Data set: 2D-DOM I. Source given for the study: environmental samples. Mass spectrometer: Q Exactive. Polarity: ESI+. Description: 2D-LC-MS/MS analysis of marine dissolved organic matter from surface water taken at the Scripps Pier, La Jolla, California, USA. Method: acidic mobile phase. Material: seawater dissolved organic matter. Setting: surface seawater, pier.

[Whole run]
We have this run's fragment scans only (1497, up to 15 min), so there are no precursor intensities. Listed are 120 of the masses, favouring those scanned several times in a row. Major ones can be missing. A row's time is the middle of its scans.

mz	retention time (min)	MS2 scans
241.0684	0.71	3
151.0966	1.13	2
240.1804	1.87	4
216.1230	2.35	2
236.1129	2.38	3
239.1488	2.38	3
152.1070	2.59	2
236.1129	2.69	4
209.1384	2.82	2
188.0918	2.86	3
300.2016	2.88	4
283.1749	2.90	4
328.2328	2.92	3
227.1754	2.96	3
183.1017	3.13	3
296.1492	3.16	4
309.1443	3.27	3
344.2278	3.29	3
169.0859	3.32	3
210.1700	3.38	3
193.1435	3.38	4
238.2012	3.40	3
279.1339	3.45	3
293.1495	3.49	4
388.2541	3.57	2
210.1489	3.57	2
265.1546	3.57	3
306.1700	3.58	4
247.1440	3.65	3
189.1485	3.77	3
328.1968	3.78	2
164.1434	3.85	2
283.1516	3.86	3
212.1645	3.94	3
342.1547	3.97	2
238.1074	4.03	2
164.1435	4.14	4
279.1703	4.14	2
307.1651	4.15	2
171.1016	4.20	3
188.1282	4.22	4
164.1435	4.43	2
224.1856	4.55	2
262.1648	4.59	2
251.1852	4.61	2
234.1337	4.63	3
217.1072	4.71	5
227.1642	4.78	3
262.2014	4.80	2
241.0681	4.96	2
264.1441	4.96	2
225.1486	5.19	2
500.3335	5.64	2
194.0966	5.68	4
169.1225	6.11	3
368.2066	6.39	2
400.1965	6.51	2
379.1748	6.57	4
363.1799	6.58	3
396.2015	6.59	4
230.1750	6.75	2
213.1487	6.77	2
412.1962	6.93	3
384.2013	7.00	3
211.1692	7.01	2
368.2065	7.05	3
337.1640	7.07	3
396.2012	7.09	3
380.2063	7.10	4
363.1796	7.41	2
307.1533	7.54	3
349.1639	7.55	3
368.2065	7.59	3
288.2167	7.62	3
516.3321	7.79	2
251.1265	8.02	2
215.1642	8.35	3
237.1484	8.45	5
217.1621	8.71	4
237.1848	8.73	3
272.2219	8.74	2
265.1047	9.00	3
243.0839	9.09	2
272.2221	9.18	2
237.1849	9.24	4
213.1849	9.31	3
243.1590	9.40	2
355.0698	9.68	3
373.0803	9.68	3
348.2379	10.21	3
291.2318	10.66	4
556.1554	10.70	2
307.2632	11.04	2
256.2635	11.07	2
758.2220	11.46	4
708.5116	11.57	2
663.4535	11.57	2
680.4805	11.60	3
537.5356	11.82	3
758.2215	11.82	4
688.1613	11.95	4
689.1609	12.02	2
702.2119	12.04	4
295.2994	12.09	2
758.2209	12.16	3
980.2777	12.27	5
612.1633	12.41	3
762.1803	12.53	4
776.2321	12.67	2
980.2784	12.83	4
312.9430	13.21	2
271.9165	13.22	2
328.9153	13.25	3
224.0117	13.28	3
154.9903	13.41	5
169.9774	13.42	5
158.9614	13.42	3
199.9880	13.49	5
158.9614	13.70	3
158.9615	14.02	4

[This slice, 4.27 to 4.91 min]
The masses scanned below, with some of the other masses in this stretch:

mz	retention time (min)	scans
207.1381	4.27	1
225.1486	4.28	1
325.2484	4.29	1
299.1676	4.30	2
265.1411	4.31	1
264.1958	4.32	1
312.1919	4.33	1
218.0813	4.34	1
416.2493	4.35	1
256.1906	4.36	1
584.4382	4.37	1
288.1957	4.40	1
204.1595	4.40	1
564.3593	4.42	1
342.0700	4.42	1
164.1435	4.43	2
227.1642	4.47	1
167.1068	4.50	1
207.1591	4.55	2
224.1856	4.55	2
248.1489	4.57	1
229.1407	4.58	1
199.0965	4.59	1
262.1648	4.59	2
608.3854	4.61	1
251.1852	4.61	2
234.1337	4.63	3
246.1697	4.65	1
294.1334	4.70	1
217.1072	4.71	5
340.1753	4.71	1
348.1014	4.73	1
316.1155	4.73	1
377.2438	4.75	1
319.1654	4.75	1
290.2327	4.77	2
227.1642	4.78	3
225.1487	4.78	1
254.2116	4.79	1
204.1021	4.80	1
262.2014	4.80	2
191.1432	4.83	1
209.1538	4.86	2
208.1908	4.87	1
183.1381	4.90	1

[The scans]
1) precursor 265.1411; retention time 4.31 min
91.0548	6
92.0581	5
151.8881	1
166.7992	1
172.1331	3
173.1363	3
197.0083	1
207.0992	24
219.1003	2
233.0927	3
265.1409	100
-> Tentative composition C13H22NaO4+.
Assigned peaks: 91.0548 C7H7+; 207.0992 C10H16NaO3+; 219.1003 C11H16NaO3+; 265.1409 C13H22NaO4+ (precursor)

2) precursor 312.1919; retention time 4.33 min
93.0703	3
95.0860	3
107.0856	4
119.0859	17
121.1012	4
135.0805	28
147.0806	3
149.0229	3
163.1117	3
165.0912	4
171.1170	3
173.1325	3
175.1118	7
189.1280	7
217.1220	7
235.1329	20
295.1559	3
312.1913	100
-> Tentative composition C15H26N3O4+. This spectrum alone may not be enough to confirm it.
Ranked candidates for C15H25N3O4 [M+H]+: CCCCCC1OC(O)CC1n1cnc(CC(N)C(=O)O)c1, p=12%; something else, p=88%
Assigned peaks: 93.0703 C7H9+; 95.0860 C7H11+; 107.0856 C8H11+; 119.0859 C9H11+; 121.1012 C9H13+; 135.0805 C9H11O+; 147.0806 C10H11O+; 149.0229 C8H5O3+; 163.1117 C11H15O+; 165.0912 C10H13O2+; 171.1170 C13H15+; 173.1325 C13H17+; 175.1118 C12H15O+; 189.1280 C13H17O+; 217.1220 C14H17O2+; 235.1329 C14H19O3+; 312.1913 C15H26N3O4+ (precursor)

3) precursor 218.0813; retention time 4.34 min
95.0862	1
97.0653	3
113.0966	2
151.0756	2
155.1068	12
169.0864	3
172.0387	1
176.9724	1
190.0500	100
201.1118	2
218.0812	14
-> Tentative composition C12H12NO3+.
Assigned peaks: 190.0500 C10H8NO3+; 218.0812 C12H12NO3+ (precursor)

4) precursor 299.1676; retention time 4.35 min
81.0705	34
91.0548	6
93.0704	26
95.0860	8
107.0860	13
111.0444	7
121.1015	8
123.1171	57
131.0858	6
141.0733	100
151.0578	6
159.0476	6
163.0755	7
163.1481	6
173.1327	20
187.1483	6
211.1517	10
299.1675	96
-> Tentative composition C16H27O3S+. A better scan would help confirm this.
Assigned peaks: 81.0705 C6H9+; 91.0548 C7H7+; 93.0704 C7H9+; 95.0860 C7H11+; 107.0860 C8H11+; 111.0444 C6H7O2+; 121.1015 C9H13+; 123.1171 C9H15+; 131.0858 C10H11+; 141.0733 C8H13S+; 151.0578 C9H11S+; 159.0476 C7H11O2S+; 163.0755 C10H11O2+; 163.1481 C12H19+; 173.1327 C13H17+; 187.1483 C14H19+; 211.1517 C13H23S+; 299.1675 C16H27O3S+ (precursor)

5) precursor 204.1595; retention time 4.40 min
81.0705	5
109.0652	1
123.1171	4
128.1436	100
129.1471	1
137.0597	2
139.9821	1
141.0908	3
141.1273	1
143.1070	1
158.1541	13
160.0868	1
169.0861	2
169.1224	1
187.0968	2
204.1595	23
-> Tentatively 3-amino-2-hydroxydecanoic acid, CCCCCCCC(N)C(O)C(=O)O (C10H21NO3, [M+H]+).
Ranked candidates for C10H21NO3 [M+H]+: 3-amino-2-hydroxydecanoic acid, CCCCCCCC(N)C(O)C(=O)O, p=63%; something else, p=37%
Assigned peaks: 81.0705 C6H9+; 128.1436 C8H18N+; 158.1541 C9H20NO+; 204.1595 C10H22NO3+ (precursor)

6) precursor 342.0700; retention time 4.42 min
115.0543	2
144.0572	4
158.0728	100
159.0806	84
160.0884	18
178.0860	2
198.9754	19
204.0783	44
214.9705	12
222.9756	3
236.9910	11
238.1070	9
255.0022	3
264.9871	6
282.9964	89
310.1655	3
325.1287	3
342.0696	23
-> Tentative composition C15H21BrNO3+.
Assigned peaks: 158.0728 C11H10O+•; 159.0806 C11H11O+; 160.0884 C11H12O+•; 198.9754 C8H8BrO+; 204.0783 C12H12O3+•; 214.9705 C8H8BrO2+; 236.9910 C11H10BrO+; 264.9871 C12H10BrO2+; 282.9964 C12H12BrO3+; 342.0696 C15H21BrNO3+ (precursor)

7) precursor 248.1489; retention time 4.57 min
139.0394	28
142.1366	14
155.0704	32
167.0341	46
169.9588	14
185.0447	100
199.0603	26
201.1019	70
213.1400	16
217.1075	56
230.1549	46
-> Precursor loses CH5N to 217.1075.

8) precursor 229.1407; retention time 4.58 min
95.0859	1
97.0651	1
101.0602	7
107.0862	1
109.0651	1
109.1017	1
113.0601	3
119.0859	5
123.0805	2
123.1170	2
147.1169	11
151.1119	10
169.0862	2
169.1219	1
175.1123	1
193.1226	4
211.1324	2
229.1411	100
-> C10H22NaO4+; most likely C10H22O4 as [M+Na]+. No structure assigned. Class: Organooxygen compounds. Another ion of the same compound would help confirm this.
Assigned peaks: 95.0859 C7H11+; 97.0651 C6H9O+; 101.0602 C5H9O2+; 107.0862 C8H11+; 109.0651 C7H9O+; 109.1017 C8H13+; 113.0601 C6H9O2+; 119.0859 C9H11+; 123.0805 C8H11O+; 123.1170 C9H15+; 151.1119 C10H15O+; 169.1219 C10H17O2+; 229.1411 C10H22NaO4+ (precursor)

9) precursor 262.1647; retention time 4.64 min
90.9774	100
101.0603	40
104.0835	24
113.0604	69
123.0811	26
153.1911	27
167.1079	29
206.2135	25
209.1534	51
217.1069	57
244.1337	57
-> Tentative composition C12H24NO5+. A better scan would help confirm this.

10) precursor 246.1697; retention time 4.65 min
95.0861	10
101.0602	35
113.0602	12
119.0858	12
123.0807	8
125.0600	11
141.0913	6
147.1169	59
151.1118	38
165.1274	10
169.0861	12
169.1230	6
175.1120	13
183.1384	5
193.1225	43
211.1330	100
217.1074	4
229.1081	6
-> Ion formula C12H24NO4+; adduct and structure open.
Assigned peaks: 95.0861 C7H11+; 101.0602 C5H9O2+; 113.0602 C6H9O2+; 119.0858 C9H11+; 123.0807 C8H11O+; 125.0600 C7H9O2+; 141.0913 C8H13O2+; 147.1169 C11H15+; 151.1118 C10H15O+; 165.1274 C11H17O+; 169.0861 C9H13O3+; 169.1230 C10H17O2+; 175.1120 C12H15O+; 183.1384 C11H19O2+; 193.1225 C12H17O2+; 211.1330 C12H19O3+

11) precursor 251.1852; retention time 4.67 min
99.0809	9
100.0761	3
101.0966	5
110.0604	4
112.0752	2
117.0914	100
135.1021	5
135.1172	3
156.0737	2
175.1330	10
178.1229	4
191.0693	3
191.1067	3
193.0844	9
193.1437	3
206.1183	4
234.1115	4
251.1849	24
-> C12H27O5+; most likely C12H26O5 as [M+H]+. No structure assigned. Class: Organooxygen compounds.
Ranked candidates for C12H26O5 [M+H]+: CC(O)COCC(C)OC(C)COCC(C)O, p=29%; Tetrapropylene glycol, CC(O)COC(C)COC(C)COC(C)CO, p=18%; CC(O)COC(C)COCC(C)OCC(C)O, p=17%; 1-[2-[2-(2-hydroxypropoxy)propoxy]propoxy]propan-2-ol, CC(O)COCC(C)OCC(C)OCC(C)O, p=9%; 3-[3-[3-(3-hydroxypropoxy)propoxy]propoxy]propan-1-ol, OCCCOCCCOCCCOCCCO, p=9%; something else, p=18%
Assigned peaks: 99.0809 C6H11O+; 101.0966 C6H13O+; 117.0914 C6H13O2+; 135.1021 C6H15O3+; 175.1330 C9H19O3+; 251.1849 C12H27O5+ (precursor)

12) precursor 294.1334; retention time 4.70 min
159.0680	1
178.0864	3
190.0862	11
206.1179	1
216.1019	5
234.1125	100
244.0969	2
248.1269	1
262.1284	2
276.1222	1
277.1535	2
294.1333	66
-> C15H20NO5+; most likely C15H19NO5 as [M+H]+. No structure assigned.
Assigned peaks: 190.0862 C11H12NO2+; 216.1019 C13H14NO2+; 234.1125 C13H16NO3+; 294.1333 C15H20NO5+ (precursor)

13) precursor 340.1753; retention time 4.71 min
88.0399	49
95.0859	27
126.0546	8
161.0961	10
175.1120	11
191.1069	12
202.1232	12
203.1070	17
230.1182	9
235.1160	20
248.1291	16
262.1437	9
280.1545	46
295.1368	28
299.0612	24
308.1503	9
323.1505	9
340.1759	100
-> C17H26NO6+; most likely C17H25NO6 as [M+H]+. No structure assigned. Class: Carboxylic acids and derivatives.
Assigned peaks: 88.0399 C3H6NO2+; 95.0859 C7H11+; 126.0546 C6H8NO2+; 161.0961 C11H13O+; 175.1120 C12H15O+; 191.1069 C12H15O2+; 202.1232 C13H16NO+; 203.1070 C13H15O2+; 230.1182 C14H16NO2+; 248.1291 C14H18NO3+; 262.1437 C15H20NO3+; 280.1545 C15H22NO4+; 308.1503 C16H22NO5+; 323.1505 C17H23O6+; 340.1759 C17H26NO6+ (precursor)

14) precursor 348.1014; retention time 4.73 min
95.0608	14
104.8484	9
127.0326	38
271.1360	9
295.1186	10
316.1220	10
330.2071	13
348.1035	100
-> Tentative composition C16H18N3O4S+.
Assigned peaks: 95.0608 C5H7N2+; 127.0326 C5H7N2S+; 348.1035 C16H18N3O4S+ (precursor)

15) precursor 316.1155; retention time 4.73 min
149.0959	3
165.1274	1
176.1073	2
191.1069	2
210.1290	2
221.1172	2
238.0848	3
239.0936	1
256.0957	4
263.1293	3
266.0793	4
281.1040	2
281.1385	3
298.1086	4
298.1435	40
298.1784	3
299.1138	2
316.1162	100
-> Elutes with scan 12, and together they fit one molecule, C15H19NO5, as [M+H]+ there and [M+Na]+ here. So this ion is probably C15H19NNaO5+.

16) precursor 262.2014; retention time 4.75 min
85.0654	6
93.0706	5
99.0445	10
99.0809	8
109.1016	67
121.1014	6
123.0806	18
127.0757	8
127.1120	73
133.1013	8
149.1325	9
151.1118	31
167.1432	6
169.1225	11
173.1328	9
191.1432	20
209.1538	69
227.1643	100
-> C13H28NO4+; most likely C13H24O4 as [M+NH4]+. No structure assigned.
Ranked candidates for C13H24O4 [M+NH4]+: CC(=O)CCC(O)C1(C)CCC(C(C)(C)O)O1, p=11%; something else, p=89%
Assigned peaks: 85.0654 C5H9O+; 93.0706 C7H9+; 99.0445 C5H7O2+; 99.0809 C6H11O+; 109.1016 C8H13+; 121.1014 C9H13+; 123.0806 C8H11O+; 127.0757 C7H11O2+; 127.1120 C8H15O+; 133.1013 C10H13+; 149.1325 C11H17+; 151.1118 C10H15O+; 167.1432 C11H19O+; 169.1225 C10H17O2+; 173.1328 C13H17+; 191.1432 C13H19O+; 209.1538 C13H21O2+; 227.1643 C13H23O3+

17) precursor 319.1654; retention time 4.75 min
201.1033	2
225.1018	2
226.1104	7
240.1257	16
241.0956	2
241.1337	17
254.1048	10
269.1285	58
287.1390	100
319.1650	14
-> Tentative composition C17H23N2O4+.
Assigned peaks: 240.1257 C15H16N2O+•; 241.1337 C15H17N2O+; 254.1048 C15H14N2O2+•; 269.1285 C16H17N2O2+; 287.1390 C16H19N2O3+; 319.1650 C17H23N2O4+ (precursor)

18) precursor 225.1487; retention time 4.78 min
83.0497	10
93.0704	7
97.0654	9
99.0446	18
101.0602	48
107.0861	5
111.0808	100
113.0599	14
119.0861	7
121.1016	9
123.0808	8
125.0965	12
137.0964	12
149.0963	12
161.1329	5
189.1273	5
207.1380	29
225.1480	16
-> Ion formula C13H21O3+; adduct and structure open.
Assigned peaks: 83.0497 C5H7O+; 93.0704 C7H9+; 97.0654 C6H9O+; 99.0446 C5H7O2+; 101.0602 C5H9O2+; 107.0861 C8H11+; 111.0808 C7H11O+; 113.0599 C6H9O2+; 119.0861 C9H11+; 121.1016 C9H13+; 123.0808 C8H11O+; 125.0965 C8H13O+; 137.0964 C9H13O+; 149.0963 C10H13O+; 161.1329 C12H17+; 189.1273 C13H17O+; 207.1380 C13H19O2+; 225.1480 C13H21O3+ (precursor)

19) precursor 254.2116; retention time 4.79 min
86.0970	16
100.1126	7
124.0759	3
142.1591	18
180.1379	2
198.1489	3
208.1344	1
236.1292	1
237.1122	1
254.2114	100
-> Ion formula C15H28NO2+; adduct and structure open.
Assigned peaks: 86.0970 C5H12N+; 100.1126 C6H14N+; 124.0759 C7H10NO+; 142.1591 C9H20N+; 180.1379 C11H18NO+; 198.1489 C11H20NO2+; 254.2114 C15H28NO2+ (precursor)

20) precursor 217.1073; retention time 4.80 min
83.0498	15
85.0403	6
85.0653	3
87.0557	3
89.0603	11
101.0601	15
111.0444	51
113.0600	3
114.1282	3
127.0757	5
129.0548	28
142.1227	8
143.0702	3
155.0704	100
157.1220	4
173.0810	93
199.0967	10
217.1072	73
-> Ion formula C10H17O5+; adduct and structure open.
Assigned peaks: 83.0498 C5H7O+; 89.0603 C4H9O2+; 101.0601 C5H9O2+; 111.0444 C6H7O2+; 127.0757 C7H11O2+; 129.0548 C6H9O3+; 155.0704 C8H11O3+; 173.0810 C8H13O4+; 199.0967 C10H15O4+; 217.1072 C10H17O5+ (precursor)

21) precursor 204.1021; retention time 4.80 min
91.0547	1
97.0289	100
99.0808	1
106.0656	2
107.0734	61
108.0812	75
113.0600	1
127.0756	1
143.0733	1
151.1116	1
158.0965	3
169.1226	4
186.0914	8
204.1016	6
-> Ion formula C12H14NO2+; adduct and structure open.
Assigned peaks: 97.0289 C5H5O2+; 107.0734 C7H9N+•; 108.0812 C7H10N+; 186.0914 C12H12NO+; 204.1016 C12H14NO2+ (precursor)

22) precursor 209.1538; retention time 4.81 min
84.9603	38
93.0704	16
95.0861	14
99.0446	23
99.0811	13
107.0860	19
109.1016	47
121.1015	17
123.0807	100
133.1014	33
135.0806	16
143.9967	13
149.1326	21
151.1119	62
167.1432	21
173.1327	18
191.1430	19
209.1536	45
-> Ion formula C13H21O2+; adduct and structure open.
Assigned peaks: 93.0704 C7H9+; 95.0861 C7H11+; 99.0446 C5H7O2+; 99.0811 C6H11O+; 107.0860 C8H11+; 109.1016 C8H13+; 121.1015 C9H13+; 123.0807 C8H11O+; 133.1014 C10H13+; 135.0806 C9H11O+; 149.1326 C11H17+; 151.1119 C10H15O+; 167.1432 C11H19O+; 173.1327 C13H17+; 191.1430 C13H19O+; 209.1536 C13H21O2+ (precursor)

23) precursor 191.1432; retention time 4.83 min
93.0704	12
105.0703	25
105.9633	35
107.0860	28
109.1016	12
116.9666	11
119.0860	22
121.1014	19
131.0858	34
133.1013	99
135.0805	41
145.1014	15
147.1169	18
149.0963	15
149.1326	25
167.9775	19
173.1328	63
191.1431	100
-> Ion formula C13H19O+; adduct and structure open.
Assigned peaks: 93.0704 C7H9+; 105.0703 C8H9+; 107.0860 C8H11+; 109.1016 C8H13+; 119.0860 C9H11+; 121.1014 C9H13+; 131.0858 C10H11+; 133.1013 C10H13+; 135.0805 C9H11O+; 145.1014 C11H13+; 147.1169 C11H15+; 149.0963 C10H13O+; 149.1326 C11H17+; 173.1328 C13H17+; 191.1431 C13H19O+ (precursor)

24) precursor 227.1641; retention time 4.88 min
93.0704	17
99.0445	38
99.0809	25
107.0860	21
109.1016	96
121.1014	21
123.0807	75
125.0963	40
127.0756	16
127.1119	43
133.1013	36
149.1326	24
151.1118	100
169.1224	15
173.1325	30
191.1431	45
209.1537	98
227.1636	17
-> Elutes with scan 16, and together they fit one molecule, C13H24O4, as [M+NH4]+ there and [M+H-H2O]+ here. That would make the ion C13H23O3+.
Assigned peaks: 93.0704 C7H9+; 99.0445 C5H7O2+; 107.0860 C8H11+; 109.1016 C8H13+; 121.1014 C9H13+; 123.0807 C8H11O+; 127.0756 C7H11O2+; 127.1119 C8H15O+; 133.1013 C10H13+; 149.1326 C11H17+; 151.1118 C10H15O+; 169.1224 C10H17O2+; 173.1325 C13H17+; 191.1431 C13H19O+; 209.1537 C13H21O2+; 227.1636 C13H23O3+ (precursor)

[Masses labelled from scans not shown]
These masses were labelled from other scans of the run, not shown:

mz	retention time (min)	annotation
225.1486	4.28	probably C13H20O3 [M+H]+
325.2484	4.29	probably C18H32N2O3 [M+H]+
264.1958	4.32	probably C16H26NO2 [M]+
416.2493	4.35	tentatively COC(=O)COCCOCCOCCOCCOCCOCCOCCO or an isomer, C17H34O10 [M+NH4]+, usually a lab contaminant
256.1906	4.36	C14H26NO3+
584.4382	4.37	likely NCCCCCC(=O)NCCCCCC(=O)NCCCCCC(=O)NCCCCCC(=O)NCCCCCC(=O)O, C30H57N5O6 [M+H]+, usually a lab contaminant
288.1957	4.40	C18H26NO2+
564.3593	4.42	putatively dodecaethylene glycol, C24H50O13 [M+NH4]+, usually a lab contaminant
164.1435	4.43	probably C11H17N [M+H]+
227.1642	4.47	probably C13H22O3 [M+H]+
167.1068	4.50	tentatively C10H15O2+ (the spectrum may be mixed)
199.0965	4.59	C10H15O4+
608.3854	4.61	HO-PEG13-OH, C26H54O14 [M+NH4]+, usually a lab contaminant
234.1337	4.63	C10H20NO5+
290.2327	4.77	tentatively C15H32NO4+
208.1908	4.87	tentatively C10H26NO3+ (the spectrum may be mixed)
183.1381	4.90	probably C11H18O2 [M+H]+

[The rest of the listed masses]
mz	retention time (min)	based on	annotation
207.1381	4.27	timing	probably [M+H-H2O]+ of the molecule that gives 225.1486 (C13H20O3)
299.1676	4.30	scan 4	tentatively C16H27O3S+
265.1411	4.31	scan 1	tentatively C13H22NaO4+
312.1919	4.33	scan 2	tentatively C15H26N3O4+
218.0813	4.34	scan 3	tentatively C12H12NO3+
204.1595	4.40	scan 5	tentatively 3-amino-2-hydroxydecanoic acid, C10H21NO3 [M+H]+
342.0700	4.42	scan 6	tentatively C15H21BrNO3+
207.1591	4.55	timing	probably [M+H]+ of the molecule that gives 229.1407 (C10H22O4)
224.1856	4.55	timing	probably [M+NH4]+ of the molecule that gives 229.1407 (C10H22O4)
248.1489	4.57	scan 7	unassigned
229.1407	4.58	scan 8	probably C10H22O4 [M+Na]+
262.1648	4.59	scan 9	tentatively C12H24NO5+
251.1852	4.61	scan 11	probably C12H26O5 [M+H]+
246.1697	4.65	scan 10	C12H24NO4+
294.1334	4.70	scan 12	probably C15H19NO5 [M+H]+
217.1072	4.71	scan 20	C10H17O5+
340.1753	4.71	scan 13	probably C17H25NO6 [M+H]+
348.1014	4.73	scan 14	tentatively C16H18N3O4S+
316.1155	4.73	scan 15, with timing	probably [M+Na]+ of the molecule that gives 294.1334 (C15H19NO5)
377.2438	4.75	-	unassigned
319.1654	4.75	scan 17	tentatively C17H23N2O4+
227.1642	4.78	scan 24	probably C13H22O3 [M+H]+
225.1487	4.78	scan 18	C13H21O3+
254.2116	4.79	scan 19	C15H28NO2+
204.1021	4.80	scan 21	C12H14NO2+
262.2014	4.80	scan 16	probably C13H24O4 [M+NH4]+
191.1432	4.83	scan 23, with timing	probably [M+H-2H2O]+ of the molecule that gives 227.1642 (C13H22O3)
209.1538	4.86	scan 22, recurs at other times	C13H21O2+ (perhaps background, or a peak's tail)

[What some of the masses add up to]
- At 4.28 min, 2 masses probably come from one molecule, C13H20O3: 225.1486 [M+H]+ and 207.1381 [M+H-H2O]+.
- At 4.58 min, 3 masses probably come from one molecule, C10H22O4: 229.1407 [M+Na]+, 207.1591 [M+H]+ and 224.1856 [M+NH4]+.
- At 4.70 min, 2 masses probably come from one molecule, C15H19NO5: 294.1334 [M+H]+ and 316.1155 [M+Na]+.
- At 4.78 min, 2 masses probably come from one molecule, C13H22O3: 227.1642 [M+H]+ and 191.1432 [M+H-2H2O]+.